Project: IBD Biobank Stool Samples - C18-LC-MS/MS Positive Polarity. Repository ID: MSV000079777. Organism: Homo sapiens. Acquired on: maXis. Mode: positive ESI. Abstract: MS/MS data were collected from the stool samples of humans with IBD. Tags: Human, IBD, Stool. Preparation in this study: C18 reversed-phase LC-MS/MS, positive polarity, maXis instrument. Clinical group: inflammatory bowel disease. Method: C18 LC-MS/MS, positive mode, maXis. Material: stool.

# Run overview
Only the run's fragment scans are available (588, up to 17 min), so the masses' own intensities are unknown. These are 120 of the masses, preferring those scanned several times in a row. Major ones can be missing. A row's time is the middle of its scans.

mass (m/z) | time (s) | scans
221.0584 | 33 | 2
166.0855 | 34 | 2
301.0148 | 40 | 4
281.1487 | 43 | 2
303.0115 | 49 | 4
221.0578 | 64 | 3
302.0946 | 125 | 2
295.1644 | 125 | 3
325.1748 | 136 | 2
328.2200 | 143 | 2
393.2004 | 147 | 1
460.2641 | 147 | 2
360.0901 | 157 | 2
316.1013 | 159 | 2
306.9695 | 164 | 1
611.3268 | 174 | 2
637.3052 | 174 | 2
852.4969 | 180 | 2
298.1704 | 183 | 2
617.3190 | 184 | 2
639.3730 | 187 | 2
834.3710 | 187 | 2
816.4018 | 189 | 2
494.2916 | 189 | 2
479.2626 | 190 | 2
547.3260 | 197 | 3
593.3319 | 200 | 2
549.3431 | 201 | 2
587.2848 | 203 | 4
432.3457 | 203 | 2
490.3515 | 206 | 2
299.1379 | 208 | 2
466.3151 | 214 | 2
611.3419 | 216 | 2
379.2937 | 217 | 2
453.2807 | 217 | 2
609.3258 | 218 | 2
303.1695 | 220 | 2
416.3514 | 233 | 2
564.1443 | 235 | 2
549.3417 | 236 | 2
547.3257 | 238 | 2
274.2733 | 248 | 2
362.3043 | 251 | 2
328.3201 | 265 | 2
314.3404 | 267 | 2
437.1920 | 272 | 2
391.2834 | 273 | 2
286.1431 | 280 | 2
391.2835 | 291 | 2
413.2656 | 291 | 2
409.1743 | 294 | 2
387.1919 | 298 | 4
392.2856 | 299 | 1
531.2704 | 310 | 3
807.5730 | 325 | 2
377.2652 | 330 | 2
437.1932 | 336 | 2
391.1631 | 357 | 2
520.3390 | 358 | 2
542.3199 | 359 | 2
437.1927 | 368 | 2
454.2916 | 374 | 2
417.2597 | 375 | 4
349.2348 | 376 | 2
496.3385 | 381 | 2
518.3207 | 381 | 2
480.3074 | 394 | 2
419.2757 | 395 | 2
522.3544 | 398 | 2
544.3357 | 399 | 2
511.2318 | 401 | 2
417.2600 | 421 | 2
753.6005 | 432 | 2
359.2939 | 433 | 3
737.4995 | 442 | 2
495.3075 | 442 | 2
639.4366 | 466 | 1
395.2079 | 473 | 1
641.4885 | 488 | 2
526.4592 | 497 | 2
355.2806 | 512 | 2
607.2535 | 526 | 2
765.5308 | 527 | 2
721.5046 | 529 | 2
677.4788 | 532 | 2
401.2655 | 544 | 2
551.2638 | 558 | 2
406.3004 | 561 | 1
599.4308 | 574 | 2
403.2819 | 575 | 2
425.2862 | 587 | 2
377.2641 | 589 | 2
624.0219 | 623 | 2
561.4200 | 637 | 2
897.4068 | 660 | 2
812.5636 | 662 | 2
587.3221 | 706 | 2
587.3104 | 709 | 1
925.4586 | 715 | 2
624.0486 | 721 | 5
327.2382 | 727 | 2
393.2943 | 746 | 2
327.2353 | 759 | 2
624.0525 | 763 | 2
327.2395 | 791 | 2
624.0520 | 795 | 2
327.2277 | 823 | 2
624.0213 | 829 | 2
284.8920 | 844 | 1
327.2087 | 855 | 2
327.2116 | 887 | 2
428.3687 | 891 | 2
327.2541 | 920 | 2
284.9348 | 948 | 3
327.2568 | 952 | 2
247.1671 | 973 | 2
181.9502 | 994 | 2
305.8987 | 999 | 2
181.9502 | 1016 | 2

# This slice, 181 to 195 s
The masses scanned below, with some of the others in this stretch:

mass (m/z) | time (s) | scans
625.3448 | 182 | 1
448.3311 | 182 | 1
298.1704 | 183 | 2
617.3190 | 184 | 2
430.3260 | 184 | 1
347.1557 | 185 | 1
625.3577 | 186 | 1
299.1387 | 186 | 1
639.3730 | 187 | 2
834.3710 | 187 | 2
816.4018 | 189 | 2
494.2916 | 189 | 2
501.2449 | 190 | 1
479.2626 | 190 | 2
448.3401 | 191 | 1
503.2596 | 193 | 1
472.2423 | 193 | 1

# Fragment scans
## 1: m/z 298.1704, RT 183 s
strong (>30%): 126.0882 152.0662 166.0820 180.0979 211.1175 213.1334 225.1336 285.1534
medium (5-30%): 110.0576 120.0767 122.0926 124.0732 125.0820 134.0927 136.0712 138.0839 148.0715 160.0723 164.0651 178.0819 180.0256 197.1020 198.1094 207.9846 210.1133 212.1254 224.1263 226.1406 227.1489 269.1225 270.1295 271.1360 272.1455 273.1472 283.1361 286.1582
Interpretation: By mass alone: 125.0820 C5H9N4+.

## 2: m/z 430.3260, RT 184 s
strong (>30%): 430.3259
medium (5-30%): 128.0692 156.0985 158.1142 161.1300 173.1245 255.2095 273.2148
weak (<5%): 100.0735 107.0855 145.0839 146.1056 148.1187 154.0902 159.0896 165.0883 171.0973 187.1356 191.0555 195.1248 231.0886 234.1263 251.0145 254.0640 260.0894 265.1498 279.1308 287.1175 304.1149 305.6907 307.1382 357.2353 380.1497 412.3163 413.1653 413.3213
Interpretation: Precursor loses H2O to 412.3163. By mass alone: 107.0855 C8H11+.

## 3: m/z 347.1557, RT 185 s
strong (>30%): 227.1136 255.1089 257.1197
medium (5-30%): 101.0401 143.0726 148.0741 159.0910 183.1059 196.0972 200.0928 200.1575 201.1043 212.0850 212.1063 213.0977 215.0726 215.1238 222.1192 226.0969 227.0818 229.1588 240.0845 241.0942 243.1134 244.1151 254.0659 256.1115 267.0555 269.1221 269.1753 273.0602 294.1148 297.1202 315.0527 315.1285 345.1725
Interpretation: By mass alone: 159.0910 C10H11N2+.

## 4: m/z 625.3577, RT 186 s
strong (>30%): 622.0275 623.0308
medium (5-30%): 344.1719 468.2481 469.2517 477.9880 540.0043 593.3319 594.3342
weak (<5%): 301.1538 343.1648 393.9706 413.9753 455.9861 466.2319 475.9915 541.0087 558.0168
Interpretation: Composition C34H49N4O7+; not identified further. This scan alone may not settle the call. Much of the strong signal is not assigned to this ion.

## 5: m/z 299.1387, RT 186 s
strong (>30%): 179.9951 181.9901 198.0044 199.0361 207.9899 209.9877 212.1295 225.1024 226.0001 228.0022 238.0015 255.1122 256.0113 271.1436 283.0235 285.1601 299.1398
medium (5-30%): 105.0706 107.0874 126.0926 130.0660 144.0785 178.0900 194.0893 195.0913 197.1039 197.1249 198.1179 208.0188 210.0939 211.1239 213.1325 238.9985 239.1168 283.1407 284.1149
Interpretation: Tentative composition C17H19N2O3+. This scan alone may not settle the call. Much of the strong signal is not assigned to this ion.

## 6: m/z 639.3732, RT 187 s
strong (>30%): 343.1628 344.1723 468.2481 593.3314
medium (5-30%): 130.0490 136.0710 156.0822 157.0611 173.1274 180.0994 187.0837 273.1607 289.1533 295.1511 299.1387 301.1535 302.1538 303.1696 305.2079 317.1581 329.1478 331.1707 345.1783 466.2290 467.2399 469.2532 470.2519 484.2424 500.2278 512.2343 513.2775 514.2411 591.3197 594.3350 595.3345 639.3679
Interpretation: Ion C35H51N4O7+, likely [M+H]+ of C35H50N4O7; structure open. Class: Tetrapyrroles and derivatives.
Peaks:
- 639.3679 precursor
- 593.3314 C33H45N4O6+ (loss of C2H6O)
- 484.2424 C26H34N3O6+
- 468.2481 C26H34N3O5+
- 344.1723 C19H24N2O4+•
- 329.1478 C18H21N2O4+
- 317.1581 C15H25O7+
- 303.1696 C17H23N2O3+
- 302.1538 C21H20NO+
- 301.1535 C17H21N2O3+
- 299.1387 C17H19N2O3+
- 289.1533 C16H21N2O3+
- 173.1274 C8H17N2O2+
- 157.0611 C6H9N2O3+
- 136.0710 C3H10N3O3+
- 130.0490 C5H8NO3+

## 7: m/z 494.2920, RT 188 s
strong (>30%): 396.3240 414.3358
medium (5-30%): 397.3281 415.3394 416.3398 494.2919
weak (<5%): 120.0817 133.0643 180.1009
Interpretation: Ion C27H44NO5S+, likely [M+H]+ of C27H43NO5S; structure open.
Peaks:
- 494.2919 precursor
- 414.3358 C27H44NO2+ (loss of SO3)
- 396.3240 C27H42NO+ (loss of H2O4S)

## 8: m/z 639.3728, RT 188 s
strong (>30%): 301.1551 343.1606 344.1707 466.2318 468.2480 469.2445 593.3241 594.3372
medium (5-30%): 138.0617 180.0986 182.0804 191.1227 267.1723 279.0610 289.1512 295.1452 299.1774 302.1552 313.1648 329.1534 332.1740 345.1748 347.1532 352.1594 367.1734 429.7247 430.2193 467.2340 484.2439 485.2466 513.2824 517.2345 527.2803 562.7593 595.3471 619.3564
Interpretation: Ion C35H51N4O7+, likely [M+H]+ of C35H50N4O7; structure open. This scan alone may not settle the call.
Peaks:
- 595.3471 C33H47N4O6+ (loss of C2H4O)
- 513.2824 C30H41O7+
- 469.2445 C27H35NO6+•
- 468.2480 C26H34N3O5+
- 466.2318 C26H32N3O5+
- 430.2193 C22H30N4O5+•
- 367.1734 C19H27O7+
- 347.1532 C25H19N2+
- 345.1748 C14H25N4O6+
- 344.1707 C19H24N2O4+•
- 343.1606 C14H23N4O6+
- 332.1740 C21H22N3O+
- 329.1534 C23H21O2+
- 313.1648 C17H21N4O2+
- 299.1774 C23H23+
- 279.0610 C12H11N2O6+
- 267.1723 C17H21N3+•
- 182.0804 C9H12NO3+

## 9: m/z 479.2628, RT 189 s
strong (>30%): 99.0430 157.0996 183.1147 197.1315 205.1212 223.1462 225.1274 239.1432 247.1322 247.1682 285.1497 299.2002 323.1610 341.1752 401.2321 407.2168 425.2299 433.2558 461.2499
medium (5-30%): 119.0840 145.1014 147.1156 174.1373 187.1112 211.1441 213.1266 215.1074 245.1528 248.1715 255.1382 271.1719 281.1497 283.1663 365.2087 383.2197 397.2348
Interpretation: Composition C26H39O8+; not identified further.
Peaks:
- 433.2558 C25H37O6+ (loss of CH2O2)
- 425.2299 C26H33O5+ (loss of 3 H2O)
- 401.2321 C24H33O5+ (loss of C2H6O3)
- 397.2348 C25H33O4+
- 383.2197 C24H31O4+
- 365.2087 C24H29O3+
- 299.2002 C20H27O2+
- 247.1682 C16H23O2+
- 247.1322 C15H19O3+
- 245.1528 C16H21O2+
- 239.1432 C17H19O+
- 225.1274 C16H17O+
- 213.1266 C15H17O+
- 205.1212 C13H17O2+
- 197.1315 C15H17+
- 187.1112 C13H15O+
- 147.1156 C11H15+
- 145.1014 C11H13+
- 99.0430 C5H7O2+

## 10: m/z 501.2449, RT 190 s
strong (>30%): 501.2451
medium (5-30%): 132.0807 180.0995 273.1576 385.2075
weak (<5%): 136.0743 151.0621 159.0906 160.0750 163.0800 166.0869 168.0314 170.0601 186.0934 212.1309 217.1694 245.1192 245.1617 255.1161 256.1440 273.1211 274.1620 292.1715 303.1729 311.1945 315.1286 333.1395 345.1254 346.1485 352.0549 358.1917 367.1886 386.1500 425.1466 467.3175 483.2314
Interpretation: Composition C26H38NaO8+; not identified further. This ion alone may not settle the call.

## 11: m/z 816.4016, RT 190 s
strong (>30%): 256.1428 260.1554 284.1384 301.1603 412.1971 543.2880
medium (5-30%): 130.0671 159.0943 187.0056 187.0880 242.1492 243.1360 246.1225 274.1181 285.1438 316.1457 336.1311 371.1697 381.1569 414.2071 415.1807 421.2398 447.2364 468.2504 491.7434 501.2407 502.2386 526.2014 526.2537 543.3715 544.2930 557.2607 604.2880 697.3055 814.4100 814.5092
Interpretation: Ion C41H54N9O9+, likely [M+H]+ of C41H53N9O9; structure open. This scan alone may not settle the call.
Peaks:
- 697.3055 C36H41N8O7+
- 557.2607 C29H33N8O4+
- 526.2014 C24H28N7O7+
- 502.2386 C23H32N7O6+
- 421.2398 C16H33N6O7+
- 415.1807 C17H27N4O8+
- 414.2071 C16H28N7O6+
- 336.1311 C15H14N9O+
- 284.1384 C16H18N3O2+
- 274.1181 C14H16N3O3+
- 260.1554 C20H20+•
- 256.1428 C15H18N3O+
- 246.1225 C13H16N3O2+
- 243.1360 C14H17N3O+•
- 242.1492 C11H20N3O3+

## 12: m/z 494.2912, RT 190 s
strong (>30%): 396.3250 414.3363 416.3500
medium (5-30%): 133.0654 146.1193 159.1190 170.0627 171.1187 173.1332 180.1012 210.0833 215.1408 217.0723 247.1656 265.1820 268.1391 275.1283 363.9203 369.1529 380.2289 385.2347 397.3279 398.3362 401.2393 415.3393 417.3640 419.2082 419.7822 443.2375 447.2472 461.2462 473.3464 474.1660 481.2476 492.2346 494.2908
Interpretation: Tentative composition C27H44NO5S+. This scan alone may not settle the call.

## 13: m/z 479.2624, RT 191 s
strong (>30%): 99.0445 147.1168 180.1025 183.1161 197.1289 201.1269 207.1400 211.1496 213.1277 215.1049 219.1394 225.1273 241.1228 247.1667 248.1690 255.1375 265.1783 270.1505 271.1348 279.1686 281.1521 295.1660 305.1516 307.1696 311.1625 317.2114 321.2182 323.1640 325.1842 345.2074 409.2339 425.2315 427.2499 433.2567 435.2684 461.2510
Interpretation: Composition C26H39O8+; not identified further. This scan alone may not settle the call.

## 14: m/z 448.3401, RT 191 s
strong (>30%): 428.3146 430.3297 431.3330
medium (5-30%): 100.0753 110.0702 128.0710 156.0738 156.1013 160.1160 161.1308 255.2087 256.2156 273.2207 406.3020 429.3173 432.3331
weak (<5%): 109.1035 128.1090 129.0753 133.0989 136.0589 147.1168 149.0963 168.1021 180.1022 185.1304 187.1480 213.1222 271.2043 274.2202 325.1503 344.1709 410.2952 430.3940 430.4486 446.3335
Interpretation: Precursor loses H2O to 430.3297. By mass alone: 156.1013 C8H14NO2+, 100.0753 C5H10NO+.

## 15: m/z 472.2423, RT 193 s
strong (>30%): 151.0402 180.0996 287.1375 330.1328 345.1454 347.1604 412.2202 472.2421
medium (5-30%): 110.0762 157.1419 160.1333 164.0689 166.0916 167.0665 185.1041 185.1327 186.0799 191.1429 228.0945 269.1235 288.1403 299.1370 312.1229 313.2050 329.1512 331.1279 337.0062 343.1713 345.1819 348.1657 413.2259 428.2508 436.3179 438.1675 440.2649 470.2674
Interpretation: Precursor loses C2H4O2 to 412.2202.

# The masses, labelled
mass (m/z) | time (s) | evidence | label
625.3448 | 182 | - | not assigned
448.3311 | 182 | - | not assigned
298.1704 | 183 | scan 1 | not assigned
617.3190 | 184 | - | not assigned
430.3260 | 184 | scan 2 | not assigned
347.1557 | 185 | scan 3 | not assigned
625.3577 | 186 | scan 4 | probably C34H49N4O7+ (the spectrum may be mixed)
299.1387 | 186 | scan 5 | tentatively C17H19N2O3+ (the spectrum may be mixed)
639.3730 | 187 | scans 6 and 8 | probably C35H50N4O7 [M+H]+
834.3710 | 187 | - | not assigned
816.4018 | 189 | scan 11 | probably C41H53N9O9 [M+H]+
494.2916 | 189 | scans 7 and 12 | probably C27H43NO5S [M+H]+
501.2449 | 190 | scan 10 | probably C26H38NaO8+
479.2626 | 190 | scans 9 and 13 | C26H39O8+
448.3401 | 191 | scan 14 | not assigned
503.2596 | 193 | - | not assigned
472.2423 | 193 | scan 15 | not assigned